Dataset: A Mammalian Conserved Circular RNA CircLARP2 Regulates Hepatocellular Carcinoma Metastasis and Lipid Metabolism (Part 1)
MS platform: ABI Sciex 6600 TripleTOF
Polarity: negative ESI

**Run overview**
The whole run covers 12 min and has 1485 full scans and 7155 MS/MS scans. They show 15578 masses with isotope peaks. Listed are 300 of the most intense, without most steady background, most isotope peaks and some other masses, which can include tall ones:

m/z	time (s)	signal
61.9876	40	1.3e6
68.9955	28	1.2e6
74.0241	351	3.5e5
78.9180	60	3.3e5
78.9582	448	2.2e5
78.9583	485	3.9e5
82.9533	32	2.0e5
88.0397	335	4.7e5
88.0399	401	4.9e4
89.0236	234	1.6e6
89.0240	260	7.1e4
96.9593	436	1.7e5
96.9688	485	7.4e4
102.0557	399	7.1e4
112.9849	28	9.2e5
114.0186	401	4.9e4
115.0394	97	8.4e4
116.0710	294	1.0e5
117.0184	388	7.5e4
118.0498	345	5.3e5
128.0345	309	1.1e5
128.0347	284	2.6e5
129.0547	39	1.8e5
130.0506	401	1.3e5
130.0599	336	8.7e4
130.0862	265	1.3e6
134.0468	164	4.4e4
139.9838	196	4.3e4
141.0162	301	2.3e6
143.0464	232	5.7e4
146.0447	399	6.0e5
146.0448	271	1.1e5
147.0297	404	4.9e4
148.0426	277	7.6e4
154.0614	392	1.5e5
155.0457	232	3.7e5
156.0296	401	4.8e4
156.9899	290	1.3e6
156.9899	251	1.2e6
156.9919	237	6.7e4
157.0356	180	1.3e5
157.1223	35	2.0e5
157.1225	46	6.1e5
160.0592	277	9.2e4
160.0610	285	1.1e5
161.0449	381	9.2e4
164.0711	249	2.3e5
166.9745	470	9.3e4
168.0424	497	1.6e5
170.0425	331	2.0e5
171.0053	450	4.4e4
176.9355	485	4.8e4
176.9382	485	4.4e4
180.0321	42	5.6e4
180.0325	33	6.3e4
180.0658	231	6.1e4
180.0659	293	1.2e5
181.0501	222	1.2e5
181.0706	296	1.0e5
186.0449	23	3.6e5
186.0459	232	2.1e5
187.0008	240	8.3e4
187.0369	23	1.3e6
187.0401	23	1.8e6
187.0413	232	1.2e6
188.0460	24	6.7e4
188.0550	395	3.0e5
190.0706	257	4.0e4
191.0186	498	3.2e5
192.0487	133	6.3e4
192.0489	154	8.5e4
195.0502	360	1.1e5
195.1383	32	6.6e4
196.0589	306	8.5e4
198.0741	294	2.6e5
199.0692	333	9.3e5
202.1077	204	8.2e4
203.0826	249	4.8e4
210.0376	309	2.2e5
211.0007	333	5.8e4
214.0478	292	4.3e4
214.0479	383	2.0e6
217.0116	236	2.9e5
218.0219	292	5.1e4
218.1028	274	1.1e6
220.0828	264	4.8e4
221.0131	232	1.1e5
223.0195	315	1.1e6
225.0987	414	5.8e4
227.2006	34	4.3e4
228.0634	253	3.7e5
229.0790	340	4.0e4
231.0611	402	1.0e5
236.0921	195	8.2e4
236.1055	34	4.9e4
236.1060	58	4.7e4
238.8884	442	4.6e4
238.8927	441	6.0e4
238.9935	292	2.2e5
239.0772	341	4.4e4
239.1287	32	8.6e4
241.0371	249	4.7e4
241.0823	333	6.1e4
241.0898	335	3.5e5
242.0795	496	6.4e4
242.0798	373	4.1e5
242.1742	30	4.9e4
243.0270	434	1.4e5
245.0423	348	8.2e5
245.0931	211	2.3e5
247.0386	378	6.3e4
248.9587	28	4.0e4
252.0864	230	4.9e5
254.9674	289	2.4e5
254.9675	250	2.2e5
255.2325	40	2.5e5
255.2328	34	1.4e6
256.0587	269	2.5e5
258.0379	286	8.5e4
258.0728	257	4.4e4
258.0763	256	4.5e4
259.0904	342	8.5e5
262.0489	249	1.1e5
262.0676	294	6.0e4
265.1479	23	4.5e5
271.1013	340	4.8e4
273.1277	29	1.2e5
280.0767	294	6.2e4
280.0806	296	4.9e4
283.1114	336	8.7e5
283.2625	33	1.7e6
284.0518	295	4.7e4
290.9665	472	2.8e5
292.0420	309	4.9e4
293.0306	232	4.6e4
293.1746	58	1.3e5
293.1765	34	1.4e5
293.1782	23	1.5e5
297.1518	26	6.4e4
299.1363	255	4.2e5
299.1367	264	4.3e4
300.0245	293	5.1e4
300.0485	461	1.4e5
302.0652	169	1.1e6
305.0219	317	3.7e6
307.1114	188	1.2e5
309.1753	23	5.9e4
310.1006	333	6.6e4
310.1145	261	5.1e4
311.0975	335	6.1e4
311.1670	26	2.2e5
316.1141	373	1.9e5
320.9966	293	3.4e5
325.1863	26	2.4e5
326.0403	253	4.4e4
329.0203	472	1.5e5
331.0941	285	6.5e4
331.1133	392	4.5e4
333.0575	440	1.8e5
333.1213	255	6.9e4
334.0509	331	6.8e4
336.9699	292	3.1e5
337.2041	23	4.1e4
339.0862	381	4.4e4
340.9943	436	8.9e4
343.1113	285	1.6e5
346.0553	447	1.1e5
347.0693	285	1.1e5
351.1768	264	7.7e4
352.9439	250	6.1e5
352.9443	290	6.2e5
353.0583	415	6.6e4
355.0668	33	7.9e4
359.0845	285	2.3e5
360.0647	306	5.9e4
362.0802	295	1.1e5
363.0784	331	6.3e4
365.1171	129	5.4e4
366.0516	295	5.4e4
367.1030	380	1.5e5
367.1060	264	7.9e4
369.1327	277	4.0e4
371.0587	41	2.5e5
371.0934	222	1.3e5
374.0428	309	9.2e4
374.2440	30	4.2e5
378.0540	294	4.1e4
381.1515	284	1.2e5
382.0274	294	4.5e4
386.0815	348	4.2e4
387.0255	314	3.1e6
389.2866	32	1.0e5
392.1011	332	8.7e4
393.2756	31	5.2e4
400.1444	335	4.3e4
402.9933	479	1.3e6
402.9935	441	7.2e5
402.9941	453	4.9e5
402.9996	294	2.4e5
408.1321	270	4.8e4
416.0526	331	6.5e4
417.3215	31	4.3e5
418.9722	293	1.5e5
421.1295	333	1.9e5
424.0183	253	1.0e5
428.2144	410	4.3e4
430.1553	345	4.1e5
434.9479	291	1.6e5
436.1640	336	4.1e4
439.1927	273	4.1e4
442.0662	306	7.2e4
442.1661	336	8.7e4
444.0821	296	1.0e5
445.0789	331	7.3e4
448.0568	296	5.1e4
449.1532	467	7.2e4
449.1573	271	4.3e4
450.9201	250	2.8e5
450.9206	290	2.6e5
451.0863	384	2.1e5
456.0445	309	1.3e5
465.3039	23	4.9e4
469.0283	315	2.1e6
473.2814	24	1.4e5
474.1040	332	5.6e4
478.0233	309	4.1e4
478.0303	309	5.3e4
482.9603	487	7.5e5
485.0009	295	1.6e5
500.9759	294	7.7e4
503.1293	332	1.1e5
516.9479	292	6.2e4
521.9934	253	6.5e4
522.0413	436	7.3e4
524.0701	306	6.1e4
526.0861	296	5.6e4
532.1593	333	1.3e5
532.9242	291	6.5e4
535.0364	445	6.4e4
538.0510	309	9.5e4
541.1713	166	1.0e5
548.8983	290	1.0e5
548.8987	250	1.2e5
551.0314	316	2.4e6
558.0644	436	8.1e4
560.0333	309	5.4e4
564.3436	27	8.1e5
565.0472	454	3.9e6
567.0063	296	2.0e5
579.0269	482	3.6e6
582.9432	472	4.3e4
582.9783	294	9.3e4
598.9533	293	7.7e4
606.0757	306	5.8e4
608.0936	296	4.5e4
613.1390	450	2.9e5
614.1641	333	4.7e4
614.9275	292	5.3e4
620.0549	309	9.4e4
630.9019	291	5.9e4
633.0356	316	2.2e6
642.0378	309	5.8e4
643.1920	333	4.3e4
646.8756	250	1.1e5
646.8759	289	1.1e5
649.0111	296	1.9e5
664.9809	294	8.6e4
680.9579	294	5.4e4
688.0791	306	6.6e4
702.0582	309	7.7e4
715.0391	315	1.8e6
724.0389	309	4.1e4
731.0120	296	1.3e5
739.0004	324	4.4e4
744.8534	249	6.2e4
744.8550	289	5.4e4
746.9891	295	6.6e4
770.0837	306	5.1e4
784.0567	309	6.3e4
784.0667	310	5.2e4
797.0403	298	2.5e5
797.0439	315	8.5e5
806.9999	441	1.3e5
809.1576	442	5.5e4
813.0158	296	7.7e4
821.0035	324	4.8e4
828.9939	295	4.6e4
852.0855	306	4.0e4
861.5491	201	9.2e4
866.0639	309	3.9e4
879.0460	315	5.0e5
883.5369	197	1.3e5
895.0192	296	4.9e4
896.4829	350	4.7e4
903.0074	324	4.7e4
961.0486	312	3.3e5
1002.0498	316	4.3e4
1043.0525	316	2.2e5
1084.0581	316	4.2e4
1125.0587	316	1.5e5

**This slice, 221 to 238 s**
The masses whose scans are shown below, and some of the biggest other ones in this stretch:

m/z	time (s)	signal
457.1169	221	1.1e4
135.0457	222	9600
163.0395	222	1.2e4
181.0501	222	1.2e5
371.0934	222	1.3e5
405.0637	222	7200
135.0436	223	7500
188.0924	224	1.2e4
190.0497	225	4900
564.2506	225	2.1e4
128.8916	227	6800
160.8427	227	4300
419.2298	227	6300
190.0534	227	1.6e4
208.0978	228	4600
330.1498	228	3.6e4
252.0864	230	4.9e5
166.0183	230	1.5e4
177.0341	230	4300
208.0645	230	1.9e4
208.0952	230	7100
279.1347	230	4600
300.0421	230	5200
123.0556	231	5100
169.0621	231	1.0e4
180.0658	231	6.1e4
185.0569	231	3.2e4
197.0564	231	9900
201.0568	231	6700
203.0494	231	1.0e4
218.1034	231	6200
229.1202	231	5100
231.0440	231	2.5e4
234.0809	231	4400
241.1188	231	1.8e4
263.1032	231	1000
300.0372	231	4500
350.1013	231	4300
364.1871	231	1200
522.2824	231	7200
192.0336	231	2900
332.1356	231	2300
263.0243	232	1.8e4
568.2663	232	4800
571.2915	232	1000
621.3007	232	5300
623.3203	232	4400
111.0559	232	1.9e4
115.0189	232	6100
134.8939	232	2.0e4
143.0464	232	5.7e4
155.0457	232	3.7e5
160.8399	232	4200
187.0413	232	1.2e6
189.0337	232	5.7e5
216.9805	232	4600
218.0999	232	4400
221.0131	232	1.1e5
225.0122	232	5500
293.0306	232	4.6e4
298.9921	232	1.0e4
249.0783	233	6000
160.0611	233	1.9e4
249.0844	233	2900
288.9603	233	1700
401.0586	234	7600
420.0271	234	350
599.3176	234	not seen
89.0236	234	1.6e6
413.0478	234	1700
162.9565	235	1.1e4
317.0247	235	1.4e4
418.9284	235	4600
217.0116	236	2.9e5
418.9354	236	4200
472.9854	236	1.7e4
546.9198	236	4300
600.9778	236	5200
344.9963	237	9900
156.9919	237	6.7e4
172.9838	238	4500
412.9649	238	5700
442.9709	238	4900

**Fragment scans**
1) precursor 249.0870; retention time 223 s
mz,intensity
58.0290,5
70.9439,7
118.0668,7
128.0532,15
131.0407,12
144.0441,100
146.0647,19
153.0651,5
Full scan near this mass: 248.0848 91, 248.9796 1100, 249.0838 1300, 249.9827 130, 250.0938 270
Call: Candidate ion formulas, none certain: C12H13N2O4-, score 0.53. If right, neutral C12H14N2O4, [M-H]-. Assuming C12H13N2O4-: peaks explained: 144.0441 C9H6NO-, 118.0668 C8H8N-, 58.0290 C2H4NO-. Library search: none.

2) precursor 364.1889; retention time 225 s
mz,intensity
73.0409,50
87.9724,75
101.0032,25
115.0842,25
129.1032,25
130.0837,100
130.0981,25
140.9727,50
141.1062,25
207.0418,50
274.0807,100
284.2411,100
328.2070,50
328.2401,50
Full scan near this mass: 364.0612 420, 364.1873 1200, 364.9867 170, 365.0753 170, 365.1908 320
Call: Small ions: 73.0409 C2H5N2O-. No confident formula. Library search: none.

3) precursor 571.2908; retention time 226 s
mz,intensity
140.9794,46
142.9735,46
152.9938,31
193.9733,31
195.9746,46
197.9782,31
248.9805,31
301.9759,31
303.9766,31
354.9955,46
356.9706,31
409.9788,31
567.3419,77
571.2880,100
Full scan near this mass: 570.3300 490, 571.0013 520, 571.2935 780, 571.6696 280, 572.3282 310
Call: Best ion formula, uncertain: C28H45NO9P-. What was isolated is the M+1 isotope of that ion. The spectrum may be mixed.

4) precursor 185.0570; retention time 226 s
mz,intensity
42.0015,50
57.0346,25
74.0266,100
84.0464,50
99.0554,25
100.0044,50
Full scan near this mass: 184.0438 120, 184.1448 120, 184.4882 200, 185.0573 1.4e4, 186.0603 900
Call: The ion is C7H9N2O4-. Class: Carboxylic acids and derivatives.
Peaks:
- 100.0044: C3H2NO3- (C4H7NO lost)
- 99.0554: C4H7N2O- (C3H2O3 lost)
- 84.0464: C4H6NO-
- 57.0346: C3H5O-

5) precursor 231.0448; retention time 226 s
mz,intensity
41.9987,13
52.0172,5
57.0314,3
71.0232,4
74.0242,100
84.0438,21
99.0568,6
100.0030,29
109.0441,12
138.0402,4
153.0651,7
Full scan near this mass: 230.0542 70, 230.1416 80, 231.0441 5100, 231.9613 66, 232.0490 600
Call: C8H11N2O4S-; most likely C8H12N2O4S as [M-H]-. No structure assigned. Class: Carboxylic acids and derivatives.
Peaks:
- 100.0030: C3H2NO3-
- 99.0568: C4H7N2O-
- 74.0242: C2H4NO2-
- 41.9987: CNO-

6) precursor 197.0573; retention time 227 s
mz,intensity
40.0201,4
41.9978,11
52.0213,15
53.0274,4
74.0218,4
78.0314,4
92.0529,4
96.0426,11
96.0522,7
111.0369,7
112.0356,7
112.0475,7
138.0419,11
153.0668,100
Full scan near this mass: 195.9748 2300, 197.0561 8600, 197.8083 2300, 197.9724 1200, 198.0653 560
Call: C8H9N2O4-; most likely C8H10N2O4 as [M-H]-. No structure assigned. A better scan would help confirm this.
Peaks:
- 153.0668: C7H9N2O2- (CO2 lost)
- 41.9978: CNO-

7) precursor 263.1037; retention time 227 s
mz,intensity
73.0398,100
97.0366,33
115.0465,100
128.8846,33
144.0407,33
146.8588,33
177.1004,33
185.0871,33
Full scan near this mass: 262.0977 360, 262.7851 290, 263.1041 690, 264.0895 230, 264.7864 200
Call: Best ion formula, uncertain: C13H15N2O4-. Some main peaks are unassigned, so the spectrum may be mixed.

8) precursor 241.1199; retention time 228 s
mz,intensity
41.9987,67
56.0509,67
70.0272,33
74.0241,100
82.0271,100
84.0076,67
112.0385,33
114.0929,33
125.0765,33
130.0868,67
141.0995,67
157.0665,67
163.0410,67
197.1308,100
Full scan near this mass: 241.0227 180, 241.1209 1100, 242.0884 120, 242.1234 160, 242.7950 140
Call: Best ion formula, uncertain: C11H17N2O4-.

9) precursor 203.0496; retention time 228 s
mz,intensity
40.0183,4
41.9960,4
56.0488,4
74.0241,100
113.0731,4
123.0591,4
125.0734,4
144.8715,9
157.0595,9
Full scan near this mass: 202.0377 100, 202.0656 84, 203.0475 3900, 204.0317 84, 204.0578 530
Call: Small ions: 74.0241 C2H4NO2-. Possible markers: 74.0241 (glycinate). Candidate ion formulas, none certain: C7H11N2O3S-, score 0.18. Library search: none.

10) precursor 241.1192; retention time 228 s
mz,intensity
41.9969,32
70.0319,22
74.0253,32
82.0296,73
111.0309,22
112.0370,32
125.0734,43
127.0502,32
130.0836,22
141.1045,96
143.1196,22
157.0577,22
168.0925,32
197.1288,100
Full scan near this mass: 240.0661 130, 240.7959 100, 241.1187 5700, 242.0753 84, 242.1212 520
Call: The ion is C11H17N2O4-.

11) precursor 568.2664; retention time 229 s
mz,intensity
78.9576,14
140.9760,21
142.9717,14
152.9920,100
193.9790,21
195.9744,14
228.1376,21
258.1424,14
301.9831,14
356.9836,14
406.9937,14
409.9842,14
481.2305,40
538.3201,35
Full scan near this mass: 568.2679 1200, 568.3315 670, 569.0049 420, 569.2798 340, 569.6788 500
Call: The ion is C28H43NO9P-. The spectrum may be mixed.

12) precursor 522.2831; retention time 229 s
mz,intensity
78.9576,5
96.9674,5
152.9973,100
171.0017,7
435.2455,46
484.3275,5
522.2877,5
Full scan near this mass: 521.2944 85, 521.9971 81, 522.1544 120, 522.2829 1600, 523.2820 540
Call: C24H46NO9P, seen as [M-H]-: LPS 18:1.

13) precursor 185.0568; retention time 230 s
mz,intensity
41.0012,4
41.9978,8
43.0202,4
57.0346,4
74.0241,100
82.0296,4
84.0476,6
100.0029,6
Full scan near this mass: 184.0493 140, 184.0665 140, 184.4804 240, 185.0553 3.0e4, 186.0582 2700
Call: C7H9N2O4-; most likely C7H10N2O4 as [M-H]-. No structure assigned.
Peaks:
- 100.0029: C3H2NO3- (C4H7NO lost)
- 74.0241: C2H4NO2-
- 41.9978: CNO-

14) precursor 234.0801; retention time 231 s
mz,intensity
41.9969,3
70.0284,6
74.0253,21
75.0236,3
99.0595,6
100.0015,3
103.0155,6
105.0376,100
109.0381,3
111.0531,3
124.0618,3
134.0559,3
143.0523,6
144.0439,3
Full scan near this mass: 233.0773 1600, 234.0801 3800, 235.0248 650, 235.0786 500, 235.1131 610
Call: C9H16NO4S-; most likely C9H17NO4S as [M-H]-. No structure assigned. A better scan would help confirm this.
Candidates for C9H17NO4S [M-H]-, with the chance of each:
- 2-acetamido-3-(4-hydroxybutan-2-ylsulfanyl)propanoic acid, CC(=O)NC(CSC(C)CCO)C(=O)O, p=0.12
- 2-acetamido-3-(3-hydroxybutylsulfanyl)propanoic acid, CC(=O)NC(CSCCC(C)O)C(=O)O, p=0.07
- other, p=0.81
Peaks:
- 143.0523: C7H11OS- (C2H5NO3 lost)
- 105.0376: C4H9OS-
- 74.0253: C2H4NO2-

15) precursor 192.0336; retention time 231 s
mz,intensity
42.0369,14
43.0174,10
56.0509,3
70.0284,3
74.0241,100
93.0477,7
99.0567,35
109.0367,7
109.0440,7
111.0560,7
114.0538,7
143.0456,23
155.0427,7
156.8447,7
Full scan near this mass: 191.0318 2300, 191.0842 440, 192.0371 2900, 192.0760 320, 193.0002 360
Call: Small ions: 74.0241 C2H4NO2-. Possible markers: 74.0241 (glycinate). No confident formula. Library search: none.

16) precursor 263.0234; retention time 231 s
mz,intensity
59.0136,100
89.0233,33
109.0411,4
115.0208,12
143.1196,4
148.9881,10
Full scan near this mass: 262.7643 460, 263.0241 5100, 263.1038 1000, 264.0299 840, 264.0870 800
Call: Small ions: 89.0233 C3H5O3-, 59.0136 C2H3O2-. Possible markers: 89.0233 (lactate). No confident formula. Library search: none.

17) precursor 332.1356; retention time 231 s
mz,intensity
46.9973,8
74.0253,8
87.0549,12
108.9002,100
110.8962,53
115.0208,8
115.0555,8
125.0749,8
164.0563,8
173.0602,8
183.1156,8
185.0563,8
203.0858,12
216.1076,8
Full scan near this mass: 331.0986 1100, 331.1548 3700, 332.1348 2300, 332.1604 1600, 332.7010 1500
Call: Small ions: 115.0555 C9H7-, 74.0253 C2H4NO2-. No confident formula. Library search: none. The spectrum may be mixed.

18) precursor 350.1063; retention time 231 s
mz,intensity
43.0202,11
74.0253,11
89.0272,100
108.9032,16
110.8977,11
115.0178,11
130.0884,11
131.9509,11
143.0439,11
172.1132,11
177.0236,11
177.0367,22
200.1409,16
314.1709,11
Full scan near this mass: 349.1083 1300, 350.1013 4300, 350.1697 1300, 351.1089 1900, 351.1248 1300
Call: Candidate ion formulas, none certain: C17H20NO5S-, score 0.68. If right, neutral C17H21NO5S, [M-H]-. Assuming C17H20NO5S-: fragments: 177.0367 C10H9OS-, 177.0236 C6H9O4S-, 172.1132 C12H14N-, 74.0253 C2H4NO2-. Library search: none.

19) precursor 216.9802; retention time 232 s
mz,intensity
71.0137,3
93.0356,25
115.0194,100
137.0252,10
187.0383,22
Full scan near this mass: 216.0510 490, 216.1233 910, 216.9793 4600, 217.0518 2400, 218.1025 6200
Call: The ion is C7H5O6S-. A better scan would help confirm this. Some main peaks are unassigned, so the spectrum may be mixed.

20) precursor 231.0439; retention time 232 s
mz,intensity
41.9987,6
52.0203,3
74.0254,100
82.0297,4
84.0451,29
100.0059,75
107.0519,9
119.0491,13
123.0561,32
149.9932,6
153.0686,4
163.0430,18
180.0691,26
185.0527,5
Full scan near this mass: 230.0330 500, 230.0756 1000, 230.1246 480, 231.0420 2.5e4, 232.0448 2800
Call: C8H11N2O4S-; most likely C8H12N2O4S as [M-H]-. No structure assigned. Class: Carboxylic acids and derivatives.
Peaks:
- 163.0430: C6H11O3S- (C2N2O lost)
- 123.0561: C6H7N2O-
- 119.0491: C8H7O-
- 84.0451: C4H6NO-
- 82.0297: C4H4NO-
- 74.0254: C2H4NO2-
- 41.9987: CNO-

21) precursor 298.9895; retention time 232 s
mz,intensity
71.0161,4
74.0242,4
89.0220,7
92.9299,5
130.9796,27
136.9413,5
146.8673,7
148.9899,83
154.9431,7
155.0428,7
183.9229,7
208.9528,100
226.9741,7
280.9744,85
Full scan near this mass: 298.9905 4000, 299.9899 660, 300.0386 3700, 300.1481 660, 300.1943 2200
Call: Likely inorganic or metal-containing ion.

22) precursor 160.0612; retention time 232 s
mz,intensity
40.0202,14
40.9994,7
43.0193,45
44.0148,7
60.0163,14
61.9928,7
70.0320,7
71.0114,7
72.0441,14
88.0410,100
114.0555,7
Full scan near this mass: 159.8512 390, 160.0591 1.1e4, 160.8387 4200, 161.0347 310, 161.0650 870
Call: The ion is C6H10NO4-. Class: Carboxylic acids and derivatives.
Peaks:
- 114.0555: C5H8NO2- (CH2O2 lost)
- 88.0410: C3H6NO2- (C3H4O2 lost)
- 44.0148: CH2NO-
- 43.0193: C2H3O-
- 40.0202: C2H2N-

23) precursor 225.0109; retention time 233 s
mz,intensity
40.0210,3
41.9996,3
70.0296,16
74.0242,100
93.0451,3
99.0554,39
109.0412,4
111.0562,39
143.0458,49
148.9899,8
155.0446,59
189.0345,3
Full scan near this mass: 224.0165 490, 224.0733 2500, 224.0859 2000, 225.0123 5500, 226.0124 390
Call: Small ions: 74.0242 C2H4NO2-, 70.0296 C3H4NO-. Possible markers: 74.0242 (glycinate). No confident formula. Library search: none.

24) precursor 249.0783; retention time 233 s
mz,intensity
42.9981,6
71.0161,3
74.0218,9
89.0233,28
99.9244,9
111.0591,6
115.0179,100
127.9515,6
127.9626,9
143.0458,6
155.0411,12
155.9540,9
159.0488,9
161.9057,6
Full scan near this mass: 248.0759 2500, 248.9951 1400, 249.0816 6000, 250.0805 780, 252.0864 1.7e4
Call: Small ions: 89.0233 C3H5O3-. Possible markers: 89.0233 (lactate). No confident formula. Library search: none.

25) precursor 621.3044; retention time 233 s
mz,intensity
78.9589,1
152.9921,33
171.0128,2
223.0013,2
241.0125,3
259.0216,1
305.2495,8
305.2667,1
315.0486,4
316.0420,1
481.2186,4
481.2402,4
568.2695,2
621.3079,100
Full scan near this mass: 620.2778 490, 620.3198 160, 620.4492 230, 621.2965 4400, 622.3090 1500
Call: lysophosphatidylinositol; LPI 20:3; C29H51O12P; [M-H]-.
Peaks:
- 621.3079: C29H50O12P- (precursor)
- 481.2186: C21H38O10P-
- 305.2495: C20H33O2-
- 223.0013: C6H8O7P-

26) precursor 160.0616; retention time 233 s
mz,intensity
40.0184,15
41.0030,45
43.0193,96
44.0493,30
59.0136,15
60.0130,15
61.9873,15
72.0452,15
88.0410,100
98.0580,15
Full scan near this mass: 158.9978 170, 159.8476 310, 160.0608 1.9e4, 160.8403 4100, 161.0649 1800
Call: The ion is C6H10NO4-. Class: Carboxylic acids and derivatives.
Peaks:
- 88.0410: C3H6NO2- (C3H4O2 lost)
- 72.0452: C3H6NO- (C3H4O3 lost)
- 59.0136: C2H3O2-
- 43.0193: C2H3O-
- 41.0030: C2HO-
- 40.0184: C2H2N-

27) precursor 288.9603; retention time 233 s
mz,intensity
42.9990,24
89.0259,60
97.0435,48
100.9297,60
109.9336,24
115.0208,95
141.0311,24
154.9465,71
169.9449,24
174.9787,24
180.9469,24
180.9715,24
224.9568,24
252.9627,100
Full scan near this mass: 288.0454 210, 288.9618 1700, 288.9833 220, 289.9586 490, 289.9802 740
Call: Likely inorganic or metal-containing ion.

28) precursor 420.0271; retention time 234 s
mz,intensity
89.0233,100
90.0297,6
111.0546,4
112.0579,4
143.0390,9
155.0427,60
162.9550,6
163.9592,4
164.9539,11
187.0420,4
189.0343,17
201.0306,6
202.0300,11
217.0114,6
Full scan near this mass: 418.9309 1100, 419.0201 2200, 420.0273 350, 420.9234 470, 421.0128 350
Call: Formula only (level 4): C18H10F3N3O4S, [M-H]-.
Peaks:
- 164.9539: C3FNO4S-•

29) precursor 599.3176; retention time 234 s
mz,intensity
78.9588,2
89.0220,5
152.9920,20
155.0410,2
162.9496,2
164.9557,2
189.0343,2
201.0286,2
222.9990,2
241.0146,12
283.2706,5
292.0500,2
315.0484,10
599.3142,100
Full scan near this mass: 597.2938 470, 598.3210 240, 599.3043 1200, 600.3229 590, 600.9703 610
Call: The ion is C27H52O12P-. A better scan would help confirm this.

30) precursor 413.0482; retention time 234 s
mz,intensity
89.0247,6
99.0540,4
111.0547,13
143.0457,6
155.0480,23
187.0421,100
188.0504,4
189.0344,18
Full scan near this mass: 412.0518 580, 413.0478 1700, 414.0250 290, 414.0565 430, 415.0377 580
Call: Small ions: 143.0457 C5H7N2O3-, 89.0247 C3H5O3-. No confident formula. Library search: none.

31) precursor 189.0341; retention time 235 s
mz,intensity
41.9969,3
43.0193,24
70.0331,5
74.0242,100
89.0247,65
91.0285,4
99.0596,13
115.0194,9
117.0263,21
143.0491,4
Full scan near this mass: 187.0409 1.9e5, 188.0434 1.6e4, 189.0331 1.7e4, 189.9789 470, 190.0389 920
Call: Candidate ion formulas, none certain: C6H9N2O3S-, score 0.61. If right, neutral C6H10N2O3S, [M-H]-. Assuming C6H9N2O3S-: peaks explained: 89.0247 C3H5O3-, 74.0242 C2H4NO2-, 43.0193 C2H3O-. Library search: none.

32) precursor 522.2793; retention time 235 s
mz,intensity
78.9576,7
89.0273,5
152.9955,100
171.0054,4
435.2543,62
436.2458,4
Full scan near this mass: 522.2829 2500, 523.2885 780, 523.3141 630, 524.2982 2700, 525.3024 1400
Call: Lipid LPS 18:1 (C24H46NO9P, [M-H]-); chains and positions are not fixed.
Peaks:
- 152.9955: C3H6O5P-

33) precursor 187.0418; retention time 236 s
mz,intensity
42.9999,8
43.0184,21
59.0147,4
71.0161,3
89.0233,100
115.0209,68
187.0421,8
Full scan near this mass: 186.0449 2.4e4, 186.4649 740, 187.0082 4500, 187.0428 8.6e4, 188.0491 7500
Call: Small ions: 89.0233 C3H5O3-, 43.0184 C2H3O-. Possible markers: 89.0233 (lactate). No confident formula. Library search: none.

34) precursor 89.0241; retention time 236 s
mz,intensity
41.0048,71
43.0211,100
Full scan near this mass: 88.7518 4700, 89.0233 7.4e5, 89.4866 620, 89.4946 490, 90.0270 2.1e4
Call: The ion is C3H5O3-. A better scan would help confirm this.

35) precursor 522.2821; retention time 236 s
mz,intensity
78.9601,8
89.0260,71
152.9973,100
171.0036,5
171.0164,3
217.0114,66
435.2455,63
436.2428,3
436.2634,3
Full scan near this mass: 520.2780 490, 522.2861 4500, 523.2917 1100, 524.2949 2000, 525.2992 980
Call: C24H46NO9P, [M-H]-: LPS 18:1 or an isomer (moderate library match).

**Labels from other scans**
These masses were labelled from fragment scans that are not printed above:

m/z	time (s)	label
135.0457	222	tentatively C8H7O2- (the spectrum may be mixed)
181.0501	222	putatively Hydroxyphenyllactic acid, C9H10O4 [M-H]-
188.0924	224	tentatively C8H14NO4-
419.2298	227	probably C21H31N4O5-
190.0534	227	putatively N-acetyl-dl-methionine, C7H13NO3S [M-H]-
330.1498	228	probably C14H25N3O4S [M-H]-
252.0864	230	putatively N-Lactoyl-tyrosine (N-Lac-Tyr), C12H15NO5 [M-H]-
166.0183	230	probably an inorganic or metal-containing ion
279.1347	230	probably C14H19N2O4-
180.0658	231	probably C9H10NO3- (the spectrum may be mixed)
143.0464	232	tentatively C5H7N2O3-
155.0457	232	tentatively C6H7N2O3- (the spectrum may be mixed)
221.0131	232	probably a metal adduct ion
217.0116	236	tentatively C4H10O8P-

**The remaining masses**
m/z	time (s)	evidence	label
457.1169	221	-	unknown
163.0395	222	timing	probably [M-H-H2O]- of the molecule that gives 181.0501 (putatively Hydroxyphenyllactic acid)
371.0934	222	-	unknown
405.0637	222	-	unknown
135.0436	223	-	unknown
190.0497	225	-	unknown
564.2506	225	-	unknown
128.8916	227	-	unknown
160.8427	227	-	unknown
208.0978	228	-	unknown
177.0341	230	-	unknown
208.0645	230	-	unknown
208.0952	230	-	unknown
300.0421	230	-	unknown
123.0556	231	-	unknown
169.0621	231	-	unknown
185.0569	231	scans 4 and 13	probably C7H10N2O4 [M-H]-
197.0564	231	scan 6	probably C8H10N2O4 [M-H]-
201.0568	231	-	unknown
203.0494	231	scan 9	unknown
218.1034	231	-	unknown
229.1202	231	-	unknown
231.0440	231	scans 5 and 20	probably C8H12N2O4S [M-H]-
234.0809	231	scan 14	probably C9H17NO4S [M-H]-
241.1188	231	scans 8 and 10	tentatively C11H17N2O4-
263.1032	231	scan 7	tentatively C13H15N2O4- (the spectrum may be mixed)
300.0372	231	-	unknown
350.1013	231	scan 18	unknown
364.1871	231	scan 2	unknown
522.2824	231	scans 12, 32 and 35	putatively LPS 18:1, C24H46NO9P [M-H]-
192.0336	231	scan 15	unknown
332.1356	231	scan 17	unknown
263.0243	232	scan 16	unknown
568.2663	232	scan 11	probably C28H43NO9P- (the spectrum may be mixed)
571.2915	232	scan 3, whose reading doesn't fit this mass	unknown
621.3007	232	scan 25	LPI 20:3, C29H51O12P [M-H]-
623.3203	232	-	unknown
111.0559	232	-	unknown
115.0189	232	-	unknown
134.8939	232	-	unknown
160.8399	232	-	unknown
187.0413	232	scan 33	unknown
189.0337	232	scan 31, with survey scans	probably an isotope peak of 187.0413
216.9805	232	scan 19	probably C7H5O6S- (the spectrum may be mixed)
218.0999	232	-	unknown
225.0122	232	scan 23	unknown
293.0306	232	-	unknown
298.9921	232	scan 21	probably an inorganic or metal-containing ion
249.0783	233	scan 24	unknown
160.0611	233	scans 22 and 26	C6H10NO4-
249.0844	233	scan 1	unknown
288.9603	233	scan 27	probably an inorganic or metal-containing ion
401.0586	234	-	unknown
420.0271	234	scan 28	probably C18H10F3N3O4S [M-H]-
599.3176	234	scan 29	probably C27H52O12P- (not in the survey scan, so doubtful)
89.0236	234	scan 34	probably C3H5O3-
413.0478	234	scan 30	unknown
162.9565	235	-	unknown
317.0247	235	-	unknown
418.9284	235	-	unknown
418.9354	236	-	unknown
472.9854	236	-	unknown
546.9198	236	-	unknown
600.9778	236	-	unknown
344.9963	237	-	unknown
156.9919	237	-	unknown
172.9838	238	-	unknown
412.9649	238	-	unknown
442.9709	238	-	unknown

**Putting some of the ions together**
- At 222 s, 2 masses probably come from one molecule, putatively Hydroxyphenyllactic acid (C9H10O4): 181.0501 [M-H]- and 163.0395 [M-H-H2O]-.